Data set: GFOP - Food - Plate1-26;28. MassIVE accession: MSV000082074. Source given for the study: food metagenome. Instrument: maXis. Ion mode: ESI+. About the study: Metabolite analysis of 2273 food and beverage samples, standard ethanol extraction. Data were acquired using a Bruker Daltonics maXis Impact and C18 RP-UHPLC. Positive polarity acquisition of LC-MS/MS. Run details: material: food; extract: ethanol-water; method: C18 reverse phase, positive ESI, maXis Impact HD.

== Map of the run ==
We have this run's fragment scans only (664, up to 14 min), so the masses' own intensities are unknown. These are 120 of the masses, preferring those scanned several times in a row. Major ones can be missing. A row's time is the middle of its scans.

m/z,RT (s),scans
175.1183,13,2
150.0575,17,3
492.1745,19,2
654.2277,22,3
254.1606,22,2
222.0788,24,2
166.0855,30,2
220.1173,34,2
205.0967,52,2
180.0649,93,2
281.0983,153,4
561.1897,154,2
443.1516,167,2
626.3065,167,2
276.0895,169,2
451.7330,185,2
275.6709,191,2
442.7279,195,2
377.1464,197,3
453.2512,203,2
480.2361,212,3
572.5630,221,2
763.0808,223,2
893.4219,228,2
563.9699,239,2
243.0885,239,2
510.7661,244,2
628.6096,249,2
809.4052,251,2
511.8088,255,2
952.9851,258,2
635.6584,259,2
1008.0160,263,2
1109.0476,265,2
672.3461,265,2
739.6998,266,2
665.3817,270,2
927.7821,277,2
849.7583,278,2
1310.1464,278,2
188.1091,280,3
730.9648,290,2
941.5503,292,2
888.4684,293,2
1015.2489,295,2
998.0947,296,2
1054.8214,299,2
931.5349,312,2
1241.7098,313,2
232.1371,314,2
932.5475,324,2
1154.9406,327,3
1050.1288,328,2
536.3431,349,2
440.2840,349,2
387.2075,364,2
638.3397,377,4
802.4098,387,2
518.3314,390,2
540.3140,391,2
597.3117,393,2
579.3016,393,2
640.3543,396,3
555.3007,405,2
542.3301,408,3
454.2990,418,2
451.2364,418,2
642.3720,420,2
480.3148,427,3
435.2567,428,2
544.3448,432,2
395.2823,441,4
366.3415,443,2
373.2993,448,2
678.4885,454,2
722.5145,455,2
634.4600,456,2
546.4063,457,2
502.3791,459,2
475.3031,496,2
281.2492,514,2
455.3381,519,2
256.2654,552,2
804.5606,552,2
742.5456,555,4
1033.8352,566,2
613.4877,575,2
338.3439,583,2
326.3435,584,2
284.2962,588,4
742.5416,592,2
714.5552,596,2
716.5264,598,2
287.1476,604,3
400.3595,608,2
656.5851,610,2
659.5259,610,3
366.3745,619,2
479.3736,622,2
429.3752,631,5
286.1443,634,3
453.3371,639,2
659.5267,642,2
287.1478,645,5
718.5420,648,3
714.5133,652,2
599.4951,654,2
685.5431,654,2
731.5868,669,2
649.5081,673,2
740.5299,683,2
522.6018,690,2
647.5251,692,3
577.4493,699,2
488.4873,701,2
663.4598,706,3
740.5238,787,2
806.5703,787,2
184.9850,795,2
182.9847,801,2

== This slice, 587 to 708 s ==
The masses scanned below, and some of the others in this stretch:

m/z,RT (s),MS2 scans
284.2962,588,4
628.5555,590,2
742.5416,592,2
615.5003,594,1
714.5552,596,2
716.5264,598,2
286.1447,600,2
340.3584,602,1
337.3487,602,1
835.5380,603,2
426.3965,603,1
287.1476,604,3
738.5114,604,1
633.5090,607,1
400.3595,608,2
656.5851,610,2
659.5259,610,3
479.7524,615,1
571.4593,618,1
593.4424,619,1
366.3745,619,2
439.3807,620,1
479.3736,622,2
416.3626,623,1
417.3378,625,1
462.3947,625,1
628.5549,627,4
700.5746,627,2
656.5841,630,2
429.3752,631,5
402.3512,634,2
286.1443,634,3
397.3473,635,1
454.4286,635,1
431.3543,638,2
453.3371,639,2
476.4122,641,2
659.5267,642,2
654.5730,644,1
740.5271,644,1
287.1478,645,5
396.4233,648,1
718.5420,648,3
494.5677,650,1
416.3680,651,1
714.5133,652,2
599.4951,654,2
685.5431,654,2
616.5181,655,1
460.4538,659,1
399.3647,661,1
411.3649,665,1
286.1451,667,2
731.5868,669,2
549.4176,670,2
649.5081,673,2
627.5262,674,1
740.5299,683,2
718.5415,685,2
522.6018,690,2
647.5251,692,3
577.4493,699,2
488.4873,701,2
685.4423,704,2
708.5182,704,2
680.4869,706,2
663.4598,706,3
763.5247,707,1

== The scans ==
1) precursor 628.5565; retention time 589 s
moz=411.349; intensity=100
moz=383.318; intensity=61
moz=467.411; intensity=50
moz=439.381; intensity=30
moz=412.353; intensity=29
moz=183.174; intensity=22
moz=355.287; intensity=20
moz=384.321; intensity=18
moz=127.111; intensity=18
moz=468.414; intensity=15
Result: Tentative composition C37H74NO6+.
Peak assignments: 127.111 C8H15O+; 183.174 C12H23O+; 355.287 C21H39O4+; 383.318 C23H43O4+; 411.349 C25H47O4+; 439.381 C27H51O4+ loss of C10H23NO2; 467.411 C29H55O4+ loss of C8H19NO2

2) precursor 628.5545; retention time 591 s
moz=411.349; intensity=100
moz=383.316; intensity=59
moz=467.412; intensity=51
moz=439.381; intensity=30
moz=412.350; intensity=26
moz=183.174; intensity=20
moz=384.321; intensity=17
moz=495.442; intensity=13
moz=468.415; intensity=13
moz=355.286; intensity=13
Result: Tentative composition C37H74NO6+.
Peak assignments: 183.174 C12H23O+; 355.286 C21H39O4+; 383.316 C23H43O4+; 411.349 C25H47O4+; 439.381 C27H51O4+ loss of C10H23NO2; 467.412 C29H55O4+ loss of C8H19NO2; 495.442 C31H59O4+ loss of C6H15NO2

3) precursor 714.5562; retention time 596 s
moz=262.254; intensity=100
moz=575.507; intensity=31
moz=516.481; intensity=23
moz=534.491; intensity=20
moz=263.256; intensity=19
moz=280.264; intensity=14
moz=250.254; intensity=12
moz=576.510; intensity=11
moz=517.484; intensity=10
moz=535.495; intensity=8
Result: A weak lead: HexCer 34:2;O3, C40H75NO9, [M+H]+. A better scan would help confirm this.
Peak assignments: 250.254 C17H32N+; 262.254 C18H32N+; 280.264 C18H34NO+; 516.481 C34H62NO2+ loss of C6H14O7; 534.491 C34H64NO3+ loss of C6H12O6; 575.507 C37H67O4+ loss of C3H9NO5

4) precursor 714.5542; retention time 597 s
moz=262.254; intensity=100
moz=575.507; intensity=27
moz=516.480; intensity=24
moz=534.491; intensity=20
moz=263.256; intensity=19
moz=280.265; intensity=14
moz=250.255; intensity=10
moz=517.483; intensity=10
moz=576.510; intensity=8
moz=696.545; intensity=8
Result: A weak lead: HexCer 34:2;O3, C40H75NO9, [M+H]+. A better scan would help confirm this.
Peak assignments: 250.255 C17H32N+; 262.254 C18H32N+; 280.265 C18H34NO+; 516.480 C34H62NO2+ loss of C6H14O7; 534.491 C34H64NO3+ loss of C6H12O6; 575.507 C37H67O4+ loss of C3H9NO5; 696.545 C40H74NO8+ loss of H2O

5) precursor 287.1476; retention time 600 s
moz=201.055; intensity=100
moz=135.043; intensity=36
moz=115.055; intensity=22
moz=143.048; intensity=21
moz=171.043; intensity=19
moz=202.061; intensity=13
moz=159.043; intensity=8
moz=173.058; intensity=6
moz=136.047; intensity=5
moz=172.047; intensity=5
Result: Composition C17H20NO3+; not identified further. Likely class: Benzodioxoles. The selected precursor is its M+1 isotope peak.

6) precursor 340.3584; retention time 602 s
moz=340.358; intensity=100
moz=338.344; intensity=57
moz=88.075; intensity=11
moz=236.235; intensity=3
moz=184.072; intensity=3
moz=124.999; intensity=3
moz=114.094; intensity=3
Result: Likely formula C22H45NO ([M+H]+, ion C22H46NO+).

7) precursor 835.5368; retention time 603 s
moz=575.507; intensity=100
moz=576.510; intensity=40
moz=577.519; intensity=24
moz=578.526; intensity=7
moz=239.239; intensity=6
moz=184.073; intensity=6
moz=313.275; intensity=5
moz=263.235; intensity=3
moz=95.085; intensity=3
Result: A weak lead: PI 34:2, C43H79O13P, [M+H]+.
Peak assignments: 239.239 C16H31O+; 313.275 C19H37O3+; 575.507 C37H67O4+; 577.519 C37H69O4+

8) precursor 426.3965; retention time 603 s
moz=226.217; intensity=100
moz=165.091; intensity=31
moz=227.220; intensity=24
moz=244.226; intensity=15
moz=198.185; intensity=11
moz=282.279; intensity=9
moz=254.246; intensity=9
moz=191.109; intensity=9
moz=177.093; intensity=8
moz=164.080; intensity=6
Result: Likely formula C26H51NO3 ([M+H]+, ion C26H52NO3+). Likely class: Fatty Acyls.
Candidates for C26H51NO3 [M+H]+, with the chance of each: 2-(dodecanoylamino)ethyl dodecanoate, CCCCCCCCCCCC(=O)NCCOC(=O)CCCCCCCCCCC: 0.14; CCCCCCCCCCCC(=O)N(CCO)C(=O)CCCCCCCCCCC (in silico): 0.08; none of these: 0.78
Peak assignments: 165.091 C10H13O2+; 198.185 C12H24NO+; 226.217 C14H28NO+; 244.226 C14H30NO2+ loss of C12H22O; 254.246 C16H32NO+ loss of C10H20O2; 282.279 C18H36NO+ loss of C8H16O2

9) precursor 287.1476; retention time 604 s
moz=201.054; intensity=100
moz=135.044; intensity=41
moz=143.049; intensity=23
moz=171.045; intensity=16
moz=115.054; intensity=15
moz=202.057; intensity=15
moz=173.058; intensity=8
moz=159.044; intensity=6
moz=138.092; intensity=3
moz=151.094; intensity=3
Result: Composition C17H20NO3+; not identified further. Likely class: Benzodioxoles. The selected precursor is its M+1 isotope peak.

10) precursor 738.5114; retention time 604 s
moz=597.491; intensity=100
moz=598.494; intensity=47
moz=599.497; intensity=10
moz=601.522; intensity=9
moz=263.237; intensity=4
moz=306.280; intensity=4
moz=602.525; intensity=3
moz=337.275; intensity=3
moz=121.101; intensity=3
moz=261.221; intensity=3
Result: Likely formula C41H72NO8P ([M+H]+, ion C41H73NO8P+). Likely class: Glycerophospholipids.
Peak assignments: 263.237 C18H31O+; 597.491 C39H65O4+ loss of C2H8NO4P; 601.522 C39H69O4+ loss of C2H4NO4P

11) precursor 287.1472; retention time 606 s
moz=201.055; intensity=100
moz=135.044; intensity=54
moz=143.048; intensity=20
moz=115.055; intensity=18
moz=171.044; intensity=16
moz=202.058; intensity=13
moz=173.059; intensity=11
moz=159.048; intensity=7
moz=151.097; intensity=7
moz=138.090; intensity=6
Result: Tentative composition C17H20NO3+. The selected precursor is its M+1 isotope peak.

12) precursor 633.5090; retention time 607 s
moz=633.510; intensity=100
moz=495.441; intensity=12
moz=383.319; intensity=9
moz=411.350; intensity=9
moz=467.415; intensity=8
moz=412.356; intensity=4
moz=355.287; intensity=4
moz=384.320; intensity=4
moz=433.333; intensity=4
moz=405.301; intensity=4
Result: Likely formula C37H70O6 ([M+Na]+, ion C37H70NaO6+). A better scan would help confirm this.
Peak assignments: 355.287 C21H39O4+; 383.319 C23H43O4+; 405.301 C23H42NaO4+; 411.350 C25H47O4+; 633.510 C37H70NaO6+ (precursor)

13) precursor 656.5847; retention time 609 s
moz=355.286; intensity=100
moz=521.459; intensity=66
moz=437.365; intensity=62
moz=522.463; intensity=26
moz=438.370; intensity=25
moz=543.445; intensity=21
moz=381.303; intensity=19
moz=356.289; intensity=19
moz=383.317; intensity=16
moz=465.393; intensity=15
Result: Composition C39H78NO6+; not identified further.
Peak assignments: 355.286 C21H39O4+; 383.317 C23H43O4+

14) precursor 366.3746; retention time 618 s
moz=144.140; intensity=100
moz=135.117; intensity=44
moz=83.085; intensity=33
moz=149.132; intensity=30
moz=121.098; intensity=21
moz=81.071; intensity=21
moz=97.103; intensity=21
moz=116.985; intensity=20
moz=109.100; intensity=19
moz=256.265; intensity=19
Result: Likely formula C24H47NO ([M+H]+, ion C24H48NO+).
Peak assignments: 81.071 C6H9+; 83.085 C6H11+; 109.100 C8H13+; 135.117 C10H15+; 144.140 C8H18NO+; 149.132 C11H17+; 256.265 C16H34NO+ loss of C8H14

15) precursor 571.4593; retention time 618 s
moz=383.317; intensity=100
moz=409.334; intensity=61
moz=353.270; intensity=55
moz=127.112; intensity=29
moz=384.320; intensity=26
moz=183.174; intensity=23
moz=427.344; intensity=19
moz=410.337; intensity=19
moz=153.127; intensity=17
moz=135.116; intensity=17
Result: Tentative composition C33H63O7+.
Peak assignments: 127.112 C8H15O+; 135.116 C10H15+; 153.127 C10H17O+; 183.174 C12H23O+; 353.270 C21H37O4+; 383.317 C23H43O4+ loss of C10H20O3; 409.334 C25H45O4+ loss of C8H18O3; 427.344 C25H47O5+ loss of C8H16O2

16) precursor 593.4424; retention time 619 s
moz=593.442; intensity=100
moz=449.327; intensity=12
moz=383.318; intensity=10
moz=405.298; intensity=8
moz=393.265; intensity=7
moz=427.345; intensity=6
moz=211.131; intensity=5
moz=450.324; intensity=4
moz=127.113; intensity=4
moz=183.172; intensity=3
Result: Tentative composition C33H62NaO7+.
Peak assignments: 127.113 C8H15O+; 383.318 C23H43O4+; 393.265 C21H38NaO5+; 405.298 C23H42NaO4+ loss of C10H20O3; 427.345 C25H47O5+ loss of C8H15NaO2; 449.327 C25H46NaO5+ loss of C8H16O2; 593.442 C33H62NaO7+ (precursor)

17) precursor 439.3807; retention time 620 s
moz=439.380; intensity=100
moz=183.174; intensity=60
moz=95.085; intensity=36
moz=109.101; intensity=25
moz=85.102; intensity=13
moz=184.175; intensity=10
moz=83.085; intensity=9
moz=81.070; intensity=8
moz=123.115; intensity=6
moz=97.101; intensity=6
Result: Composition C27H51O4+; not identified further.
Peak assignments: 81.070 C6H9+; 83.085 C6H11+; 85.102 C6H13+; 95.085 C7H11+; 97.101 C7H13+; 109.101 C8H13+; 123.115 C9H15+; 183.174 C12H23O+; 439.380 C27H51O4+ (precursor)

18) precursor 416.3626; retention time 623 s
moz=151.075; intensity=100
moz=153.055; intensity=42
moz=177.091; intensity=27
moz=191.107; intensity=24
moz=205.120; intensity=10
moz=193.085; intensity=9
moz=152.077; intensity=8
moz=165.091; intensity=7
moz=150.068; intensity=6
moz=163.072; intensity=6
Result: Tentative composition C28H47O2+. The selected precursor is its M+1 isotope peak.

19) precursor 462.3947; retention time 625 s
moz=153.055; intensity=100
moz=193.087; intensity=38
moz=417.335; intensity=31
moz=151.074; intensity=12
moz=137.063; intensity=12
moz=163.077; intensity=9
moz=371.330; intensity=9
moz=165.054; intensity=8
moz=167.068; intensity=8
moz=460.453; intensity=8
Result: Tentative composition C29H52NO3+. Another ion of the same compound would help confirm this.
Peak assignments: 151.074 C9H11O2+; 153.055 C8H9O3+; 163.077 C10H11O2+; 165.054 C9H9O3+; 193.087 C11H13O3+; 371.330 C26H43O+ loss of C3H9NO2; 417.335 C27H45O3+ loss of C2H7N

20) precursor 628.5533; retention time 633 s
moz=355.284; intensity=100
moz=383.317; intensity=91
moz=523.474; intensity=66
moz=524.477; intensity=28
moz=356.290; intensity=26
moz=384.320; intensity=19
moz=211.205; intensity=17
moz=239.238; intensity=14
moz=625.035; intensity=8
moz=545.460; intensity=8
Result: Composition C37H74NO6+; not identified further.
Peak assignments: 211.205 C14H27O+; 239.238 C16H31O+; 355.284 C21H39O4+; 383.317 C23H43O4+; 523.474 C33H63O4+ loss of C4H11NO2

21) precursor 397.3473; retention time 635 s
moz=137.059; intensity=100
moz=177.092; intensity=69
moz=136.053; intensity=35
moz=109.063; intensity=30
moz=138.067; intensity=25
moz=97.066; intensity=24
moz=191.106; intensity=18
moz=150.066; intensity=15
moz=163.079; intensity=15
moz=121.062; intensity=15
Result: Composition C28H45O+; not identified further. A better scan would help confirm this. Much of the strong signal is not assigned to this ion.

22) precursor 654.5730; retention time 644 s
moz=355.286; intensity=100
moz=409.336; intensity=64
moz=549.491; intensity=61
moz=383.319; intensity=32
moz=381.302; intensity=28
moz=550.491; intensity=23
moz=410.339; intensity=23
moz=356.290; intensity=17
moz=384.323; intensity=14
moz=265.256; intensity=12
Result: Composition C39H76NO6+; not identified further. Likely class: Glycerolipids.
Peak assignments: 381.302 C23H41O4+; 383.319 C23H43O4+; 549.491 C35H65O4+ loss of C4H11NO2; 550.491 C38H64NO+

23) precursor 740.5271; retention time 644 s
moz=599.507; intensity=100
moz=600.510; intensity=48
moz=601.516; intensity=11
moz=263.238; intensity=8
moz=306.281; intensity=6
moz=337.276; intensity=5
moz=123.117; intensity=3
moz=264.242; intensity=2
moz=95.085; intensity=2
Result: Likely formula C41H74NO8P ([M+H]+, ion C41H75NO8P+).
Peak assignments: 263.238 C18H31O+; 306.281 C20H36NO+; 599.507 C39H67O4+ loss of C2H8NO4P

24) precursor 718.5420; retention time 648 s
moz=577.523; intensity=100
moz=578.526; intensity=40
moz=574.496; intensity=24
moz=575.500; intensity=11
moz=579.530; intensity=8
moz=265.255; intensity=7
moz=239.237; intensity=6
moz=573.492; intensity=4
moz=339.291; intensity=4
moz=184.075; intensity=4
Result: Likely formula C39H76NO8P ([M+H]+, ion C39H77NO8P+).
Peak assignments: 239.237 C16H31O+; 265.255 C18H33O+; 573.492 C37H65O4+; 574.496 C33H69NO4P+ loss of C6H8O4; 577.523 C37H69O4+ loss of C2H8NO4P

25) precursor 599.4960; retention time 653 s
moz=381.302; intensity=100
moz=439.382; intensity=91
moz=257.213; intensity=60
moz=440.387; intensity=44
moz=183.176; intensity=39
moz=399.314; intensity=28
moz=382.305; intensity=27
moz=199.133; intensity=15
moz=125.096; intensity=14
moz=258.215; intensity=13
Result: Tentative composition C35H67O7+.
Peak assignments: 125.096 C8H13O+; 183.176 C12H23O+; 199.133 C11H19O3+; 257.213 C15H29O3+; 381.302 C23H41O4+; 399.314 C23H43O5+; 439.382 C27H51O4+ loss of C8H16O3

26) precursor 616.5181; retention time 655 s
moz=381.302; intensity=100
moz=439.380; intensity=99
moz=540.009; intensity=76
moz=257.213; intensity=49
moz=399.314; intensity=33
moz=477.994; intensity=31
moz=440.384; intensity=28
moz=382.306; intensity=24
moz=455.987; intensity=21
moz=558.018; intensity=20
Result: Composition C35H70NO7+; not identified further. Much of the strong signal is not assigned to this ion.

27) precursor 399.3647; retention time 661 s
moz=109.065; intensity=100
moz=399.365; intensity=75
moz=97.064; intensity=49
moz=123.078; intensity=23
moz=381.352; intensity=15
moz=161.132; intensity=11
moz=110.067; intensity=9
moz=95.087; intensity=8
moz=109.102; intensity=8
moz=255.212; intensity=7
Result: Tentatively campest-4-en-3-one, CC(C)C(C)CCC(C)C1CCC2C3CCC4=CC(=O)CCC4(C)C3CCC12C (C28H46O, [M+H]+). Likely class: Steroids and steroid derivatives.
Candidates for C28H46O [M+H]+, with the chance of each: campest-4-en-3-one, CC(C)C(C)CCC(C)C1CCC2C3CCC4=CC(=O)CCC4(C)C3CCC12C: 0.67; CCC(C)CCCC(C)C1CCC2C3CCC4=CC(=O)CCC4(C)C3CCC12C: 0.03; none of these: 0.30
Peak assignments: 95.087 C7H11+; 97.064 C6H9O+; 109.065 C7H9O+; 109.102 C8H13+; 161.132 C12H17+; 255.212 C19H27+ loss of C9H20O; 381.352 C28H45+ loss of H2O; 399.365 C28H47O+ (precursor)

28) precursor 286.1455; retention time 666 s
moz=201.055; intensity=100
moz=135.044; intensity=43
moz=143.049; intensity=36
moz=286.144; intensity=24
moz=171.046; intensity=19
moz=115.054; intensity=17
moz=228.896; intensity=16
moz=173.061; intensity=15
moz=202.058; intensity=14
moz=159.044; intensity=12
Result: Composition C17H20NO3+; not identified further. A better scan would help confirm this.
Peak assignments: 115.054 C9H7+ loss of C8H13NO3; 135.044 C8H7O2+ loss of C9H13NO; 143.049 C10H7O+ loss of C7H13NO2; 159.044 C10H7O2+ loss of C7H13NO; 173.061 C11H9O2+ loss of C6H11NO; 201.055 C12H9O3+ loss of C5H11N; 286.144 C17H20NO3+ (precursor)

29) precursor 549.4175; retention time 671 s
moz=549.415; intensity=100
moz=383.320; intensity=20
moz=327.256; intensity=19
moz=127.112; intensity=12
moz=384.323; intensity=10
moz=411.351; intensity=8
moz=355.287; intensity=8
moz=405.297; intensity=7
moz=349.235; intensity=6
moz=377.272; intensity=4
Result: Composition C31H58NaO6+; not identified further.
Peak assignments: 127.112 C8H15O+; 327.256 C19H35O4+; 349.235 C19H34NaO4+; 355.287 C21H39O4+ loss of C10H19NaO2; 405.297 C23H42NaO4+ loss of C8H16O2; 549.415 C31H58NaO6+ (precursor)

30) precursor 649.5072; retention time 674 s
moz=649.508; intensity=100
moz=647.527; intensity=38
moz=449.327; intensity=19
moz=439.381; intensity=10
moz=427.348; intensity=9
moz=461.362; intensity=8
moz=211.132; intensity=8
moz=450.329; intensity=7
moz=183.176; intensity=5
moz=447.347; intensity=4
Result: Tentative composition C37H70NaO7+. Another ion of the same compound would help confirm this.
Peak assignments: 183.176 C12H23O+; 439.381 C27H51O4+; 447.347 C26H48NaO4+; 449.327 C25H46NaO5+; 461.362 C27H50NaO4+ loss of C10H20O3; 649.508 C37H70NaO7+ (precursor)

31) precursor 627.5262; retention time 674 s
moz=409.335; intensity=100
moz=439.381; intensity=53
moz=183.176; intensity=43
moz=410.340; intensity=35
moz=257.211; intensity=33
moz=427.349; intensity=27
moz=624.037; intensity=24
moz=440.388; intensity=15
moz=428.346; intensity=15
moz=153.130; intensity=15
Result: Tentative composition C37H71O7+.
Peak assignments: 257.211 C15H29O3+; 409.335 C25H45O4+; 439.381 C27H51O4+ loss of C10H20O3

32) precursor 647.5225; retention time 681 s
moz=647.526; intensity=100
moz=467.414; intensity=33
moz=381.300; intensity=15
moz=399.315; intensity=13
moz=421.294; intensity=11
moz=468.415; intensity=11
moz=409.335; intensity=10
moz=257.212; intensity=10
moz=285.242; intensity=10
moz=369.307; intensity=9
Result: Composition C38H72NaO6+; not identified further. A better scan would help confirm this.
Peak assignments: 257.212 C15H29O3+; 285.242 C17H33O3+; 409.335 C25H45O4+; 421.294 C23H42NaO5+; 647.526 C38H72NaO6+ (precursor)

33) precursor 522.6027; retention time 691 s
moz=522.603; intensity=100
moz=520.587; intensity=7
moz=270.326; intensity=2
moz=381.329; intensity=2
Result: Composition C36H76N+; not identified further. A better scan would help confirm this.

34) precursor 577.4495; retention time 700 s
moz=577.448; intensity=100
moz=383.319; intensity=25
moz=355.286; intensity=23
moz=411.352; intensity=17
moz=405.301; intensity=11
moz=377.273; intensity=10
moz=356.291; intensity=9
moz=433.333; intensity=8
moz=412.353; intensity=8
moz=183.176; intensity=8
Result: Tentative composition C33H62NaO6+.
Peak assignments: 183.176 C12H23O+; 355.286 C21H39O4+; 383.319 C23H43O4+ loss of C10H19NaO2; 405.301 C23H42NaO4+ loss of C10H20O2; 433.333 C25H46NaO4+ loss of C8H16O2; 577.448 C33H62NaO6+ (precursor)

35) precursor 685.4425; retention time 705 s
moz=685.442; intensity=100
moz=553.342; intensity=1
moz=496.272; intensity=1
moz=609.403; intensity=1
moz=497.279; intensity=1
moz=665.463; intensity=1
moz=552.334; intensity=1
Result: Tentatively Tris(2,4-di-tert-butylphenyl)phosphate, CC(C)(C)c1ccc(OP(=O)(Oc2ccc(C(C)(C)C)cc2C(C)(C)C)Oc2ccc(C(C)(C)C)cc2C(C)(C)C)c(C(C)(C)C)c1 (C42H63O4P, [M+Na]+). Another ion of the same compound would help confirm this.

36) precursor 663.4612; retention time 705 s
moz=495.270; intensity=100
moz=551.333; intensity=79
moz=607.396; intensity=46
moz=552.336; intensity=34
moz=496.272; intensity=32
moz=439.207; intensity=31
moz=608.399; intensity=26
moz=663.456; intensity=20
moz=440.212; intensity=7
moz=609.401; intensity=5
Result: Comes out with scan 35, and the two masses fit one molecule, C42H63O4P, as [M+Na]+ there and [M+H]+ here. Tentatively Tris(2,4-di-tert-butylphenyl)phosphate, CC(C)(C)c1ccc(OP(=O)(Oc2ccc(C(C)(C)C)cc2C(C)(C)C)Oc2ccc(C(C)(C)C)cc2C(C)(C)C)c(C(C)(C)C)c1 or a related isomer (C42H63O4P, [M+H]+). A better scan would help confirm this.
Candidates for C42H63O4P [M+H]+, with the chance of each: Tris(2,4-di-tert-butylphenyl)phosphate, CC(C)(C)c1ccc(OP(=O)(Oc2ccc(C(C)(C)C)cc2C(C)(C)C)Oc2ccc(C(C)(C)C)cc2C(C)(C)C)c(C(C)(C)C)c1: 0.33; tris(3,5-ditert-butylphenyl) phosphate, CC(C)(C)c1cc(OP(=O)(Oc2cc(C(C)(C)C)cc(C(C)(C)C)c2)Oc2cc(C(C)(C)C)cc(C(C)(C)C)c2)cc(C(C)(C)C)c1: 0.08; tris(3,4-ditert-butylphenyl) phosphate, CC(C)(C)c1ccc(OP(=O)(Oc2ccc(C(C)(C)C)c(C(C)(C)C)c2)Oc2ccc(C(C)(C)C)c(C(C)(C)C)c2)cc1C(C)(C)C: 0.05; tris(2,5-ditert-butylphenyl) phosphate, CC(C)(C)c1ccc(C(C)(C)C)c(OP(=O)(Oc2cc(C(C)(C)C)ccc2C(C)(C)C)Oc2cc(C(C)(C)C)ccc2C(C)(C)C)c1: 0.04; none of these: 0.50
Peak assignments: 439.207 C26H32O4P+; 495.270 C30H40O4P+ loss of C12H24; 551.333 C34H48O4P+ loss of C8H16; 607.396 C38H56O4P+ loss of C4H8; 663.456 C42H64O4P+ (precursor)

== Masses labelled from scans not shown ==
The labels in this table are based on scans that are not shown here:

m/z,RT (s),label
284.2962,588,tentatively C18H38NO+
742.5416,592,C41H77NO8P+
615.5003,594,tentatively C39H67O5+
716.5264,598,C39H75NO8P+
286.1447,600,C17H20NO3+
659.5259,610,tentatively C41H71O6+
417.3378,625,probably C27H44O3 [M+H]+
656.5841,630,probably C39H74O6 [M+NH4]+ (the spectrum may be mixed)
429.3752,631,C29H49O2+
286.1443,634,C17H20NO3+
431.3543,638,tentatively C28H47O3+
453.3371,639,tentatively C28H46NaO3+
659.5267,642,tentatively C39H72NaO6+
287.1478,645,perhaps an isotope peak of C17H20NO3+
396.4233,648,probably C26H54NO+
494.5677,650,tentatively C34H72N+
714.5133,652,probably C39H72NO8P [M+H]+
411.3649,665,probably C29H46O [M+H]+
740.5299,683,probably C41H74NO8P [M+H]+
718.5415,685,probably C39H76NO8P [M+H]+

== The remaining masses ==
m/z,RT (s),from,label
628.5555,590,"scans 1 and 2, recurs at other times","tentatively C37H74NO6+ (perhaps background, or a peak's tail)"
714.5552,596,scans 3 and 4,"tentatively HexCer 34:2;O3, C40H75NO9 [M+H]+"
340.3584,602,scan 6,probably C22H45NO [M+H]+
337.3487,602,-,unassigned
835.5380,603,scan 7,"tentatively PI 34:2, C43H79O13P [M+H]+"
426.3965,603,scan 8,probably C26H51NO3 [M+H]+
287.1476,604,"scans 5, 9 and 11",perhaps an isotope peak of C17H20NO3+
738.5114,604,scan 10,probably C41H72NO8P [M+H]+
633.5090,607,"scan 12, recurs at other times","probably C37H70O6 [M+Na]+ (perhaps background, or a peak's tail)"
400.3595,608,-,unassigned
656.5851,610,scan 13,C39H78NO6+
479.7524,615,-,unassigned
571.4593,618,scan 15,tentatively C33H63O7+
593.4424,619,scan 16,tentatively C33H62NaO7+
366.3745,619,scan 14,probably C24H47NO [M+H]+
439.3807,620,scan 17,C27H51O4+
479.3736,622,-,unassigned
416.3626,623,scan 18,perhaps an isotope peak of C28H47O2+
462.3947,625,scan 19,tentatively C29H52NO3+
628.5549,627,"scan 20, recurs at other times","C37H74NO6+ (perhaps background, or a peak's tail)"
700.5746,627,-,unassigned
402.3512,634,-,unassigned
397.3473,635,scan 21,probably C28H45O+ (the spectrum may be mixed)
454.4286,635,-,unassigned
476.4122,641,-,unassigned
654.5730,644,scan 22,C39H76NO6+
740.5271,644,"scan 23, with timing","probably C41H74NO8P [M+H]+, though it may just be [M+Na]+ of the molecule that gives 718.5420 (C39H76NO8P)"
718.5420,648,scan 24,probably C39H76NO8P [M+H]+
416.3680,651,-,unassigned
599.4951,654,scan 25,tentatively C35H67O7+
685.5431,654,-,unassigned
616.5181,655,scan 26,probably C35H70NO7+ (the spectrum may be mixed)
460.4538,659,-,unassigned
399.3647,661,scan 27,"tentatively campest-4-en-3-one, C28H46O [M+H]+"
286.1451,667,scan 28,probably C17H20NO3+
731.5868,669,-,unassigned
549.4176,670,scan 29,C31H58NaO6+
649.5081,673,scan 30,tentatively C37H70NaO7+
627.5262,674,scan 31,tentatively C37H71O7+
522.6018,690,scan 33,probably C36H76N+
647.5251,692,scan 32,probably C38H72NaO6+
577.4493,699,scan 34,tentatively C33H62NaO6+
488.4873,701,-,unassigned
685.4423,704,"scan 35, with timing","probably [M+Na]+ of the molecule that gives 663.4598 (tentatively Tris(2,4-di-tert-butylphenyl)phosphate or an isomer), usually a lab contaminant"
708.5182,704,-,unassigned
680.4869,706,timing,"probably [M+NH4]+ of the molecule that gives 663.4598 (tentatively Tris(2,4-di-tert-butylphenyl)phosphate or an isomer), usually a lab contaminant"
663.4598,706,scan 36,"tentatively Tris(2,4-di-tert-butylphenyl)phosphate or an isomer, C42H63O4P [M+H]+, usually a lab contaminant"
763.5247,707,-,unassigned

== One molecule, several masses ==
- At 706 s, 3 masses probably come from one molecule, tentatively Tris(2,4-di-tert-butylphenyl)phosphate or an isomer (C42H63O4P), usually a lab contaminant: 663.4598 [M+H]+, 685.4423 [M+Na]+ and 680.4869 [M+NH4]+.